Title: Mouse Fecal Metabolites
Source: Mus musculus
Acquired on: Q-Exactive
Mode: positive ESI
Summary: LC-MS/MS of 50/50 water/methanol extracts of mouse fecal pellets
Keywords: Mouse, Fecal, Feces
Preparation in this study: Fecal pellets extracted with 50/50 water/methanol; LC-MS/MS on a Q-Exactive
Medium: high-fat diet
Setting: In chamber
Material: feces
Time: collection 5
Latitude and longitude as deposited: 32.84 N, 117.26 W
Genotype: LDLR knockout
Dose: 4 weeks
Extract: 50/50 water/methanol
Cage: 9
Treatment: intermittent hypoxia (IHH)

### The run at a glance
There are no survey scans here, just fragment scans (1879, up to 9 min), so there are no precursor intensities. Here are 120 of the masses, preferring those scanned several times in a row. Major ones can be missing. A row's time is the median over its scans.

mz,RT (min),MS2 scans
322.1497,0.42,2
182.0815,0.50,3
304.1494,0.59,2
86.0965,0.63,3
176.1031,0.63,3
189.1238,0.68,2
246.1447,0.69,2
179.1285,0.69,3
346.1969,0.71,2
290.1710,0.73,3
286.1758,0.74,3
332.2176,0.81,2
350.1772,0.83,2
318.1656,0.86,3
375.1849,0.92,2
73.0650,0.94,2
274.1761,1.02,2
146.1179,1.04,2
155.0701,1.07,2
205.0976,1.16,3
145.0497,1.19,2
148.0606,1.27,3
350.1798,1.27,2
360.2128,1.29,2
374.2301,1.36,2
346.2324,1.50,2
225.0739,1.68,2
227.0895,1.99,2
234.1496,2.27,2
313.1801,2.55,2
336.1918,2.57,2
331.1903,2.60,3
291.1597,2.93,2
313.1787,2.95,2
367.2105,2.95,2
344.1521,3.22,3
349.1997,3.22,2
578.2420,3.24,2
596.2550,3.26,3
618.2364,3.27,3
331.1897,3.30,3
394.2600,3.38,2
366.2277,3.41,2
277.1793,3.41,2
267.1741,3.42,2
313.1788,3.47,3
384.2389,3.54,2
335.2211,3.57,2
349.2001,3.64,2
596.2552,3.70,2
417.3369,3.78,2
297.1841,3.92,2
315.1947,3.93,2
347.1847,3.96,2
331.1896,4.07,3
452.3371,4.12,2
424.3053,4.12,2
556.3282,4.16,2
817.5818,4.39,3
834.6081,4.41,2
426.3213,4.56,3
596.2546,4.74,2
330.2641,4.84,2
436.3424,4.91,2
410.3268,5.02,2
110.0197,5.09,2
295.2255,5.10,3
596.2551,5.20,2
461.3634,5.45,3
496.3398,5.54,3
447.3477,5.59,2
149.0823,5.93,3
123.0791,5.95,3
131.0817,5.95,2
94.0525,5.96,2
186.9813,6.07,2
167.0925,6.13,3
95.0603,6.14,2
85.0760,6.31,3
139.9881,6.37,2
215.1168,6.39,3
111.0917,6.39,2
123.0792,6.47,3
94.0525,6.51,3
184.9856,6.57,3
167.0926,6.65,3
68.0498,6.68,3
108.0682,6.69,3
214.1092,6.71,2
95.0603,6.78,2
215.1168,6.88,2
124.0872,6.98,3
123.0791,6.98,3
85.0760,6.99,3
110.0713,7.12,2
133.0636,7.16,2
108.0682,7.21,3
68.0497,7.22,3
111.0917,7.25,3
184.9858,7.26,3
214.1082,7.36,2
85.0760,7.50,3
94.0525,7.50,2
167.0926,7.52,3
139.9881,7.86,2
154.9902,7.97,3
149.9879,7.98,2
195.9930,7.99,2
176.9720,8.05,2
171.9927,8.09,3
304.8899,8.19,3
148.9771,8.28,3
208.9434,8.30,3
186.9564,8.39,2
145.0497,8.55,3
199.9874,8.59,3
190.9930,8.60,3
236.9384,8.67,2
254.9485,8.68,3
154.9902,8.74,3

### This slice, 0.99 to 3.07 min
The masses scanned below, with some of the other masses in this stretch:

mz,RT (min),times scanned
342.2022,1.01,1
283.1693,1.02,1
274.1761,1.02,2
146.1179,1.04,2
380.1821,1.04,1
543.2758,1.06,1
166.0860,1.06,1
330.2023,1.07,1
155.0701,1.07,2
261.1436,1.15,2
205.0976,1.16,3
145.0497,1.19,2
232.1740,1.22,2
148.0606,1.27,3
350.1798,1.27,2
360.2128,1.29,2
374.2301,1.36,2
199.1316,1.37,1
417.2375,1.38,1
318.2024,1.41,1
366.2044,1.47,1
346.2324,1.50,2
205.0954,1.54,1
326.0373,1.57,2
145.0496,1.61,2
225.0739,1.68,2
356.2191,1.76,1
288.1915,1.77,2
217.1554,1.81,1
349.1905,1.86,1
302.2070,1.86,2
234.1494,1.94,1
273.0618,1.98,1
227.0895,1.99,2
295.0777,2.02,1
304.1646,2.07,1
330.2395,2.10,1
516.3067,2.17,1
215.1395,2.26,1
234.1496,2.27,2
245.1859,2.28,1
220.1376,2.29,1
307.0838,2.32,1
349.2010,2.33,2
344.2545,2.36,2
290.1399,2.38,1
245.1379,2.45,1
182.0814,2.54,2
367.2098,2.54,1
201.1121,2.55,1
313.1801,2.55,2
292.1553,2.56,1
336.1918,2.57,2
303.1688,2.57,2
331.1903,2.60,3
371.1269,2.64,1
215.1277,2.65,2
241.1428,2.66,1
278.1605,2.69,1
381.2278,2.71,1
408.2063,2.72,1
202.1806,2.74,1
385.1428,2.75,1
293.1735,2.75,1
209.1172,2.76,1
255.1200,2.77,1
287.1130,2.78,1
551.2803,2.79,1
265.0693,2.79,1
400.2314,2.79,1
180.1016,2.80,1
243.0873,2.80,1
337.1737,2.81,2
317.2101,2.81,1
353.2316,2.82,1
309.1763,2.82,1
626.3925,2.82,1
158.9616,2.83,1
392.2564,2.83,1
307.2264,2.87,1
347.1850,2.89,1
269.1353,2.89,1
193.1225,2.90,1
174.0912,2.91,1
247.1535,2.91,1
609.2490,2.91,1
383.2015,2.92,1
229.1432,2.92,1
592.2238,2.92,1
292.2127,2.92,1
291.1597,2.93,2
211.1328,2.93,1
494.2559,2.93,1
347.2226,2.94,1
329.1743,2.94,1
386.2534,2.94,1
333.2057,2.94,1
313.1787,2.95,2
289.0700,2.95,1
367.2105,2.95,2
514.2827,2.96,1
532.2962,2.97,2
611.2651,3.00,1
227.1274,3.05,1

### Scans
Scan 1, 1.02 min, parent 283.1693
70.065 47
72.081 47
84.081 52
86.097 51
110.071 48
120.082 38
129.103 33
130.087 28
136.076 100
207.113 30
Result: Fragments with one fitting formula: 86.097 C5H12N+, 84.081 C5H10N+, 72.081 C4H10N+, 70.065 C4H8N+. No formula scored well. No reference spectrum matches.

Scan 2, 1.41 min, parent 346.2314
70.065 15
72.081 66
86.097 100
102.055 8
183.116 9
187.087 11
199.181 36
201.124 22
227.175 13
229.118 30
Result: Ion C16H32N3O5+, likely [M+H]+ of C16H31N3O5; structure open. Confidence 0.88. Class: Polypeptides. A better scan would help confirm this.
Annotated peaks: 229.118: C10H17N2O4+; 227.175: C12H23N2O2+; 201.124: C9H17N2O3+; 199.181: C11H23N2O+; 187.087: C11H11N2O+; 183.116: C14H15+; 102.055: C4H8NO2+; 86.097: C5H12N+; 72.081: C4H10N+; 70.065: C4H8N+

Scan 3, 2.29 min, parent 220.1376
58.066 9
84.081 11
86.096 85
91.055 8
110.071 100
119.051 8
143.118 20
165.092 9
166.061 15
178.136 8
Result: Fragments with one fitting formula: 86.096 C5H12N+, 84.081 C5H10N+, 58.066 C3H8N+. No formula scored well. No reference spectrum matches.

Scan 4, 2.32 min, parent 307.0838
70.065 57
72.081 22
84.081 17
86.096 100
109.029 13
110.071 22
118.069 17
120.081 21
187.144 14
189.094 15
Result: Fragments with one fitting formula: 120.081 C8H10N+, 86.096 C5H12N+, 84.081 C5H10N+, 72.081 C4H10N+, 70.065 C4H8N+. No formula scored well. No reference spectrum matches.

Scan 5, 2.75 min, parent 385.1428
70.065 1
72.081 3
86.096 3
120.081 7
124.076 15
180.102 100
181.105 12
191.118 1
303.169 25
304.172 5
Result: Fragments with one fitting formula: 120.081 C8H10N+. Formula candidates: C17H25N2O6S+ 0.28. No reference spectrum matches.

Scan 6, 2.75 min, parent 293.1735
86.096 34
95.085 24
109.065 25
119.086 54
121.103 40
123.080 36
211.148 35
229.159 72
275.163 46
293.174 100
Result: Losses from the precursor: H2O to 275.163, CH2O2 + H2O to 229.159. Fragments with one fitting formula: 119.086 C9H11+, 95.085 C7H11+, 86.096 C5H12N+. No formula scored well. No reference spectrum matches.

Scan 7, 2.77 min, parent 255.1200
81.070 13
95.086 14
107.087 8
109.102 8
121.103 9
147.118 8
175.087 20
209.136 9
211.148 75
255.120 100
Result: The ion is C11H20NaO5+. Another ion of the same compound would help confirm this.

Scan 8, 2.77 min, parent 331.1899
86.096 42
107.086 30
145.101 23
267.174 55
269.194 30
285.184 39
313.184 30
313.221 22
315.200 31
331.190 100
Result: Losses from the precursor: CH2O2 to 285.184, CH2O2 + H2O to 267.174. Fragments with one fitting formula: 145.101 C11H13+, 107.086 C8H11+, 86.096 C5H12N+. No formula scored well. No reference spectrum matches.

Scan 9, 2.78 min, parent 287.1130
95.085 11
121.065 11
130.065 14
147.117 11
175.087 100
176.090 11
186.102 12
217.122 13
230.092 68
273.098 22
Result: Ion formula probably C14H15N4O3+. Confidence 0.88.
Annotated peaks: 273.098: C13H13N4O3+ loss of CH2; 230.092: C12H12N3O2+ loss of C2H3NO; 217.122: C12H15N3O+•; 186.102: C11H12N3+; 175.087: C10H11N2O+; 147.117: C11H15+; 130.065: C9H8N+; 121.065: C8H9O+; 95.085: C7H11+

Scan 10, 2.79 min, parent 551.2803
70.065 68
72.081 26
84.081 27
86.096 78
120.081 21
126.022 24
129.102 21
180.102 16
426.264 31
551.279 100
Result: Fragments with one fitting formula: 120.081 C8H10N+, 86.096 C5H12N+, 84.081 C5H10N+, 72.081 C4H10N+, 70.065 C4H8N+. Formula candidates: C24H43N2O12+ 0.20. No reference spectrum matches.

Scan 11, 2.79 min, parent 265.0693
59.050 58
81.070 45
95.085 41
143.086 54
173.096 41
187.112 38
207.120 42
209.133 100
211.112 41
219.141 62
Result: Fragments with one fitting formula: 95.085 C7H11+, 81.070 C6H9+, 59.050 C3H7O+. No formula scored well. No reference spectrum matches.

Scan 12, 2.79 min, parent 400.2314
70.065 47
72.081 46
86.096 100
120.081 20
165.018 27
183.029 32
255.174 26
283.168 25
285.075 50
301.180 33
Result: The ion is C20H34NO7+. A better scan would help confirm this. Confidence 0.91.
Annotated peaks: 301.180: C19H25O3+; 283.168: C19H23O2+; 255.174: C18H23O+; 183.029: C8H7O5+; 165.018: C8H5O4+

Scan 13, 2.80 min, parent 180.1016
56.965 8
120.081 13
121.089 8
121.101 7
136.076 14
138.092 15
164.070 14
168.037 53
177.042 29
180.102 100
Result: The ion is C10H14NO2+.

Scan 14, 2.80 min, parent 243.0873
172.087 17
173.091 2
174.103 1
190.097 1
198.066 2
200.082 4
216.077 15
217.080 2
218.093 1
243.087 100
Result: [M+H]+ of lumichrome (C12H10N4O2); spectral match. Cc1cc2nc3nc(O)nc(O)c3nc2cc1C.
Annotated peaks: 243.087: C12H11N4O2+ (precursor); 216.077: C11H10N3O2+ loss of HCN; 200.082: C11H10N3O+ loss of HNCO; 198.066: C11H8N3O+ loss of CH3NO; 172.087: C10H10N3+ loss of C2HNO2

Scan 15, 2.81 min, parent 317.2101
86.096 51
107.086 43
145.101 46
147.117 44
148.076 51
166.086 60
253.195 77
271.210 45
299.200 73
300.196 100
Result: Losses from the precursor: H2O to 299.200, CH2O2 + H2O to 253.195. Fragments with one fitting formula: 147.117 C11H15+, 145.101 C11H13+, 107.086 C8H11+, 86.096 C5H12N+. No formula scored well. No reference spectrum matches.

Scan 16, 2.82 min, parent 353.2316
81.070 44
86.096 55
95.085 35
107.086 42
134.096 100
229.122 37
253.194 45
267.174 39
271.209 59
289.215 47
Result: Losses from the precursor: CH2O2 + H2O to 289.215. Fragments with one fitting formula: 134.096 C9H12N+, 107.086 C8H11+, 95.085 C7H11+, 86.096 C5H12N+, 81.070 C6H9+. No formula scored well. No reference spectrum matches.

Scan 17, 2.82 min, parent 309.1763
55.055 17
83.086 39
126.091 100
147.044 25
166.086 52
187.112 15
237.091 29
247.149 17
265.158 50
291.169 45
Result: Fragments with one fitting formula: 83.086 C6H11+, 55.055 C4H7+. No formula scored well. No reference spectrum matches.

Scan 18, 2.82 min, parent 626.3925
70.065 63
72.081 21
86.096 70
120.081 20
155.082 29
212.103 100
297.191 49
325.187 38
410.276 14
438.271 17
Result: [M+H]+ of C29H51N7O8; a weak lead is CCC(C)C(NC(=O)CNC(=O)C(CC(C)C)NC(=O)C1CCCN1)C(=O)NC(C(=O)NCC(=O)NCC(=O)O)C(C)CC or something close to it. Confidence 0.51. Class: Polypeptides.
Annotated peaks: 438.271: C21H36N5O5+; 212.103: C9H14N3O3+; 155.082: C7H11N2O2+; 120.081: C8H10N+; 86.096: C5H12N+; 72.081: C4H10N+; 70.065: C4H8N+

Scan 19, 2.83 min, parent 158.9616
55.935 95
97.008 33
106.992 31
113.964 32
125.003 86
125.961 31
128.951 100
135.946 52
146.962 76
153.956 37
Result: Likely salt cluster ion. Confidence 0.80.

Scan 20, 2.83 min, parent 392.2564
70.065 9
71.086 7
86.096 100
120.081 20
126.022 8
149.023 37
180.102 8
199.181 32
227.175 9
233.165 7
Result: Ion C21H34N3O4+, likely [M+H]+ of C21H33N3O4; structure open. A better scan would help confirm this. Confidence 0.85.
Ranked candidates for C21H33N3O4 [M+H]+: Ile-Phe-Ile, CCC(C)C(N)C(=O)NC(Cc1ccccc1)C(=O)NC(C(=O)O)C(C)CC (8%); Leu-Phe-Ile, CCC(C)C(NC(=O)C(Cc1ccccc1)NC(=O)C(N)CC(C)C)C(=O)O (6%); Leu-Phe-Leu, CC(C)CC(N)C(=O)NC(Cc1ccccc1)C(=O)NC(CC(C)C)C(=O)O (4%); other (82%)
Annotated peaks: 233.165: C14H21N2O+; 227.175: C12H23N2O2+; 199.181: C11H23N2O+; 180.102: C10H14NO2+; 149.023: C8H5O3+; 120.081: C8H10N+; 86.096: C5H12N+; 71.086: C5H11+; 70.065: C4H8N+

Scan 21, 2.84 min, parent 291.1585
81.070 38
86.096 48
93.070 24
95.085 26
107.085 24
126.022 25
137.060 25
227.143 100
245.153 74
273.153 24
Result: Losses from the precursor: CH2O2 to 245.153, CH2O2 + H2O to 227.143. Fragments with one fitting formula: 107.085 C8H11+, 95.085 C7H11+, 93.070 C7H9+, 86.096 C5H12N+, 81.070 C6H9+. No formula scored well. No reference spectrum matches.

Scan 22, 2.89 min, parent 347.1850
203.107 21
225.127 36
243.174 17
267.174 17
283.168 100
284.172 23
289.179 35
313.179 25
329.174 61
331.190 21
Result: The ion is C20H27O5+. Confidence 1.00.
Annotated peaks: 329.174: C20H25O4+ loss of H2O; 289.179: C18H25O3+ loss of C2H2O2; 283.168: C19H23O2+ loss of CH2O2 + H2O; 267.174: C19H23O+ loss of CH4O4; 243.174: C17H23O+; 225.127: C16H17O+; 203.107: C13H15O2+

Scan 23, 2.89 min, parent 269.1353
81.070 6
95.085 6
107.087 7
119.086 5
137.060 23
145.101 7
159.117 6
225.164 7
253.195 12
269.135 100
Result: Fragments with one fitting formula: 159.117 C12H15+, 145.101 C11H13+, 119.086 C9H11+, 107.087 C8H11+, 95.085 C7H11+, 81.070 C6H9+. No formula scored well. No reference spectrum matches.

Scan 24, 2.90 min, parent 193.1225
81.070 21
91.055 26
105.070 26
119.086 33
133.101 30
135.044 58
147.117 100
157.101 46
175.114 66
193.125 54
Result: Losses from the precursor: 2 H2O to 157.101, CH2O2 to 147.117, C2H4O2 to 133.101. Fragments with one fitting formula: 147.117 C11H15+, 133.101 C10H13+, 119.086 C9H11+, 105.070 C8H9+, 91.055 C7H7+, 81.070 C6H9+. No formula scored well. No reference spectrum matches.

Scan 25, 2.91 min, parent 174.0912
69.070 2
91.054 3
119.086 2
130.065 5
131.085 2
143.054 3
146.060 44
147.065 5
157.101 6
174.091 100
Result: Ion C11H12NO+, likely [M+H]+ of C11H11NO; structure open. Confidence 0.86.
Annotated peaks: 174.091: C11H12NO+ (precursor); 146.060: C9H8NO+ loss of C2H4; 131.085: C10H11+ loss of HNCO; 130.065: C9H8N+ loss of C2H4O; 119.086: C9H11+ loss of C2HNO; 91.054: C7H7+ loss of C4H5NO; 69.070: C5H9+

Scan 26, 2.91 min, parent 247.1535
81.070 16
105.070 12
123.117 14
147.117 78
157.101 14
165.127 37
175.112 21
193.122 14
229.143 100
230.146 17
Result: Ion C12H23O5+, likely [M+H]+ of C12H22O5; structure open. Confidence 0.99.
Ranked candidates for C12H22O5 [M+H]+: 3-hydroxydodecanedioic acid, O=C(O)CCCCCCCCC(O)CC(=O)O (43%); 6-hydroxydodecanedioic acid, O=C(O)CCCCCC(O)CCCCC(=O)O (8%); 5-hydroxydodecanedioic acid, O=C(O)CCCCCCC(O)CCCC(=O)O (5%); other (44%)
Annotated peaks: 229.143: C12H21O4+ loss of H2O; 193.122: C12H17O2+ loss of 3 H2O; 175.112: C12H15O+; 165.127: C11H17O+; 157.101: C12H13+; 147.117: C11H15+; 123.117: C9H15+; 105.070: C8H9+; 81.070: C6H9+

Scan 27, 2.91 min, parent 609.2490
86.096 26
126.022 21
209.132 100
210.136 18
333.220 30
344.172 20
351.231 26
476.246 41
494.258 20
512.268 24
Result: Ion C26H45N2O10S2+, likely [M+NH4]+ of C26H41NO10S2; structure open. Confidence 0.94. Class: Steroids and steroid derivatives.
Annotated peaks: 512.268: C26H42NO7S+ loss of H3NO3S; 494.258: C23H44NO6S2+; 126.022: C2H8NO3S+; 86.096: C5H12N+

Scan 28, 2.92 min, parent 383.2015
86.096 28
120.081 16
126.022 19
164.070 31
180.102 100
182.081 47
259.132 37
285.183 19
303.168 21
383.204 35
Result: Fragments with one fitting formula: 120.081 C8H10N+, 86.096 C5H12N+. No formula scored well. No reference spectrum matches.

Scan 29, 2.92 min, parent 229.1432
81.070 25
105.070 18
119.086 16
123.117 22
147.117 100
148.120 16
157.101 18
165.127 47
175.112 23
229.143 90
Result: Comes out with scan 26, and together they fit one molecule, C12H22O5, as [M+H]+ there and [M+H-H2O]+ here. The ion is then C12H21O4+.
Annotated peaks: 229.143: C12H21O4+ (precursor); 175.112: C12H15O+ loss of 3 H2O; 165.127: C11H17O+ loss of CH2O2 + H2O; 157.101: C12H13+; 147.117: C11H15+; 123.117: C9H15+; 119.086: C9H11+; 105.070: C8H9+; 81.070: C6H9+

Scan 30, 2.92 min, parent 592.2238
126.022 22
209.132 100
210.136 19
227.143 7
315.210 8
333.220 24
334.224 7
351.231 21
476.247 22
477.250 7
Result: Appears at about the same time as scan 27, and the two masses fit one molecule, C26H41NO10S2, as [M+NH4]+ there and [M+H]+ here. The ion is then C26H42NO10S2+.
Annotated peaks: 351.231: C24H31O2+; 333.220: C24H29O+; 315.210: C24H27+; 227.143: C16H19O+; 209.132: C16H17+; 126.022: C2H8NO3S+

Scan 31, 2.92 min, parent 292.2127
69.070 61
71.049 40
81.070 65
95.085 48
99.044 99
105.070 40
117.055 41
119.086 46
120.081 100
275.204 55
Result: Ion formula probably C14H30NO5+. Another ion of the same compound would help confirm this. Confidence 0.64.
Annotated peaks: 120.081: C8H10N+; 119.086: C9H11+; 117.055: C5H9O3+; 105.070: C8H9+; 99.044: C5H7O2+; 95.085: C7H11+; 81.070: C6H9+; 71.049: C4H7O+; 69.070: C5H9+

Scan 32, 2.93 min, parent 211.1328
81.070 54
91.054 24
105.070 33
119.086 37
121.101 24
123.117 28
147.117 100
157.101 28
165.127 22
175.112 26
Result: Appears at about the same time as scan 26, and together they fit one molecule, C12H22O5, as [M+H]+ there and [M+H-2H2O]+ here. That would make the ion C12H19O3+.
Annotated peaks: 175.112: C12H15O+ loss of 2 H2O; 165.127: C11H17O+ loss of CH2O2; 157.101: C12H13+ loss of 3 H2O; 147.117: C11H15+ loss of CH2O2 + H2O; 123.117: C9H15+ loss of C3H4O3; 121.101: C9H13+ loss of C3H6O3; 119.086: C9H11+ loss of C3H8O3; 105.070: C8H9+; 91.054: C7H7+; 81.070: C6H9+

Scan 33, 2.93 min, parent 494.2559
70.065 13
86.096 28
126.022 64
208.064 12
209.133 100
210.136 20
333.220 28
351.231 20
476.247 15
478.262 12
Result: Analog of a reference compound (CC(CCC(=O)NCCS(=O)(=O)O)C1CCC2C3C=CC4CC(=O)CCC4(C)C3CC(O)C12C); mass difference -2.0157, -H2. Formula C26H39NO6S, [M+H]+. The link is tentative.
Annotated peaks: 476.247: C26H38NO5S+ loss of H2O; 351.231: C24H31O2+; 333.220: C24H29O+; 209.133: C16H17+; 208.064: C7H14NO4S+; 126.022: C2H8NO3S+; 86.096: C5H12N+; 70.065: C4H8N+

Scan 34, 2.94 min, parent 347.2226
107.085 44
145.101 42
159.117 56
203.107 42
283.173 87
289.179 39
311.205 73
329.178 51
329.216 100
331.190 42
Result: Ion C21H31O4+, likely [M+H]+ of C21H30O4; structure open. Confidence 0.82.
Annotated peaks: 331.190: C20H27O4+ loss of CH4; 289.179: C18H25O3+ loss of C3H6O; 203.107: C13H15O2+; 159.117: C12H15+; 145.101: C11H13+; 107.085: C8H11+

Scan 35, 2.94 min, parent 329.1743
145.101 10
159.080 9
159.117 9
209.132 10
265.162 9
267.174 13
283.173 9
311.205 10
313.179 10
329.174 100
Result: Precursor ion composition C20H25O4+; no structure assigned.
Annotated peaks: 329.174: C20H25O4+ (precursor); 267.174: C19H23O+ loss of CH2O3; 209.132: C16H17+; 159.117: C12H15+; 159.080: C11H11O+; 145.101: C11H13+

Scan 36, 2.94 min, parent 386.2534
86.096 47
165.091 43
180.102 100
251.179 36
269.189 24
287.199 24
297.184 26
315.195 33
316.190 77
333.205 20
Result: Ion formula probably C20H36NO6+. Confidence 0.70.
Annotated peaks: 333.205: C20H29O4+ loss of 2 H2O + NH3; 316.190: C19H26NO3+; 315.195: C20H27O3+; 297.184: C20H25O2+; 287.199: C19H27O2+; 269.189: C19H25O+; 251.179: C19H23+; 180.102: C10H14NO2+; 165.091: C10H13O2+

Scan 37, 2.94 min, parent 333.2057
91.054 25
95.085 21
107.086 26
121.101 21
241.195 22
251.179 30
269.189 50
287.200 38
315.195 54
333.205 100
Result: Losses from the precursor: H2O to 315.195, CH2O2 to 287.200, CH2O2 + H2O to 269.189. Fragments with one fitting formula: 121.101 C9H13+, 107.086 C8H11+, 95.085 C7H11+, 91.054 C7H7+. No formula scored well. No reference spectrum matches.

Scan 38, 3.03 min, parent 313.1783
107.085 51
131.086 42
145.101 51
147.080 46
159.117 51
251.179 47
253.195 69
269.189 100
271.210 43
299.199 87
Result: The ion is C20H25O3+. A better scan would help confirm this. Confidence 0.93.
Annotated peaks: 269.189: C19H25O+ loss of CO2; 251.179: C19H23+ loss of CH2O3; 159.117: C12H15+; 147.080: C10H11O+; 145.101: C11H13+; 131.086: C10H11+; 107.085: C8H11+

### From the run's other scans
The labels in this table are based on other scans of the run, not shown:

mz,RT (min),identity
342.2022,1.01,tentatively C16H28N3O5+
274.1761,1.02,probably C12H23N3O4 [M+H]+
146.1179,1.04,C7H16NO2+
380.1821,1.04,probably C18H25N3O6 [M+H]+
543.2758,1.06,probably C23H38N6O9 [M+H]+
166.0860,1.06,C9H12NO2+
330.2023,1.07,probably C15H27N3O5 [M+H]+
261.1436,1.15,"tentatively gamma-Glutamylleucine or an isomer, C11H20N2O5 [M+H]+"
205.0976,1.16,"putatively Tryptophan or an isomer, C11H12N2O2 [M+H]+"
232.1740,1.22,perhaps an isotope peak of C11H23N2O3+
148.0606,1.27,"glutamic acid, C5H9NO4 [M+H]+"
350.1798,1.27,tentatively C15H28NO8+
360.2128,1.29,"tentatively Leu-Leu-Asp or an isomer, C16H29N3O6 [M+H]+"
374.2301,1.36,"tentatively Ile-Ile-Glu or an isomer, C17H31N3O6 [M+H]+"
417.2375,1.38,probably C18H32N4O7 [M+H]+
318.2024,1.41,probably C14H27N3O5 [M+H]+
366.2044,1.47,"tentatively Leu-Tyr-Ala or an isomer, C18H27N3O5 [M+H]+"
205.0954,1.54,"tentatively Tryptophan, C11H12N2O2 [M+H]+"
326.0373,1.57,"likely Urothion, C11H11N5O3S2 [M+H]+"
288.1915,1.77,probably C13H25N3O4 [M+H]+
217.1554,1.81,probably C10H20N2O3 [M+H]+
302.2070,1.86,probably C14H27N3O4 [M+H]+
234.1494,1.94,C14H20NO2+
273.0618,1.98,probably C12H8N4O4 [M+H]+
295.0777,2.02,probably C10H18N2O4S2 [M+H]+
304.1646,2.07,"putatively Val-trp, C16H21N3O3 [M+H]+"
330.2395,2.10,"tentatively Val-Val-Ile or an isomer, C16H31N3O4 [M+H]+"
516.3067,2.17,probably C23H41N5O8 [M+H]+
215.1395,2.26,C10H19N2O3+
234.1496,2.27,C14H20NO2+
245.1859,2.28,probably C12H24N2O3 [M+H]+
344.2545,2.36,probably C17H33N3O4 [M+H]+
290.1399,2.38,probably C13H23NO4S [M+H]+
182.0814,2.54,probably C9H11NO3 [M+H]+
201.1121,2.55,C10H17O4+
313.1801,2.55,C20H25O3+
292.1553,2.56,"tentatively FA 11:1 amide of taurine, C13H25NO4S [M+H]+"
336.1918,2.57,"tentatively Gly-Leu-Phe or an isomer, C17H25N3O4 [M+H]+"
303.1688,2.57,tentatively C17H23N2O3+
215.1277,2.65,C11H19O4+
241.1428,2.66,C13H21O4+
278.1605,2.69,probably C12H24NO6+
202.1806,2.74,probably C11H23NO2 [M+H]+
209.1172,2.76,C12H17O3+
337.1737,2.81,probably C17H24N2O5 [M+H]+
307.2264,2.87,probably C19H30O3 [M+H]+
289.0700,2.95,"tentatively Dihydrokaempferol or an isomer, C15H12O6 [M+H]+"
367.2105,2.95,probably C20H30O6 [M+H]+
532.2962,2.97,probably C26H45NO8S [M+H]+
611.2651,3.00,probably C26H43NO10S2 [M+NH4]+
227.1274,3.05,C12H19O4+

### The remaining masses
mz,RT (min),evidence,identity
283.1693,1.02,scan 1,unknown
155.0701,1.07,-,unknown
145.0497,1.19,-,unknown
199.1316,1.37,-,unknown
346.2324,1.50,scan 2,probably C16H31N3O5 [M+H]+
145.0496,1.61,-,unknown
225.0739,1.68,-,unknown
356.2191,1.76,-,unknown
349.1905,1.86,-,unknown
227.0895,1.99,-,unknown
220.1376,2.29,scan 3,unknown
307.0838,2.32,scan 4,unknown
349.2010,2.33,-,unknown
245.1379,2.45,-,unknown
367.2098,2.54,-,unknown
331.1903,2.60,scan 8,unknown
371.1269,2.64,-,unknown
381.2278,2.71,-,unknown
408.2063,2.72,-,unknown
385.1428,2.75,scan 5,unknown
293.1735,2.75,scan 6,unknown
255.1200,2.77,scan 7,probably C11H20NaO5+
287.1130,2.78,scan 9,tentatively C14H15N4O3+
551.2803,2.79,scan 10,unknown
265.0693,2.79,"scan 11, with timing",probably [M+Na]+ of the molecule that gives 243.0873 (putatively lumichrome)
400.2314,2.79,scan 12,probably C20H34NO7+
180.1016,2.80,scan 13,probably C10H14NO2+
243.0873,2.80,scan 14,"putatively lumichrome, C12H10N4O2 [M+H]+"
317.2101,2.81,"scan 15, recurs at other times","unknown (perhaps background, or a peak's tail)"
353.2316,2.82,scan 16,unknown
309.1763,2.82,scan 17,unknown
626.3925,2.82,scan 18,"tentatively CCC(C)C(NC(=O)CNC(=O)C(CC(C)C)NC(=O)C1CCCN1)C(=O)NC(C(=O)NCC(=O)NCC(=O)O)C(C)CC or an isomer, C29H51N7O8 [M+H]+"
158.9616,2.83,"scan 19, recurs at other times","probably a salt cluster ion (perhaps background, or a peak's tail)"
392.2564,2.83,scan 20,probably C21H33N3O4 [M+H]+
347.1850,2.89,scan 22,C20H27O5+
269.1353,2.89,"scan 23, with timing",probably [M+Na]+ of the molecule that gives 247.1535 (C12H22O5)
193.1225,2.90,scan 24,unknown
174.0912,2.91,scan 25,probably C11H11NO [M+H]+
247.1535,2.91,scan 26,probably C12H22O5 [M+H]+
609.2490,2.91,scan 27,probably C26H41NO10S2 [M+NH4]+
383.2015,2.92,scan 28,unknown
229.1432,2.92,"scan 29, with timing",probably [M+H-H2O]+ of the molecule that gives 247.1535 (C12H22O5)
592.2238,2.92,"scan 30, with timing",probably [M+H]+ of the molecule that gives 609.2490 (C26H41NO10S2)
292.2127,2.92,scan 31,tentatively C14H30NO5+
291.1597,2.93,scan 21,unknown
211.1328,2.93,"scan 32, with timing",probably [M+H-2H2O]+ of the molecule that gives 247.1535 (C12H22O5)
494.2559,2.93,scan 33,probably C26H39NO6S [M+H]+
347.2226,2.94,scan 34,probably C21H30O4 [M+H]+
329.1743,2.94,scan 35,C20H25O4+
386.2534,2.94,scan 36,tentatively C20H36NO6+
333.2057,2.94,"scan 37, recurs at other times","unknown (perhaps background, or a peak's tail)"
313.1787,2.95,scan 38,probably C20H25O3+
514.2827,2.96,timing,probably [M+H-H2O]+ of the molecule that gives 532.2962 (C26H45NO8S)

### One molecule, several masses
- At 2.80 min, 2 masses probably come from one molecule, putatively lumichrome (C12H10N4O2): 243.0873 [M+H]+ and 265.0693 [M+Na]+.
- At 2.91 min, 4 masses probably come from one molecule, C12H22O5: 247.1535 [M+H]+, 269.1353 [M+Na]+, 229.1432 [M+H-H2O]+ and 211.1328 [M+H-2H2O]+.
- At 2.91 min, 2 masses probably come from one molecule, C26H41NO10S2: 609.2490 [M+NH4]+ and 592.2238 [M+H]+.
- At 2.97 min, 2 masses probably come from one molecule, C26H45NO8S: 532.2962 [M+H]+ and 514.2827 [M+H-H2O]+.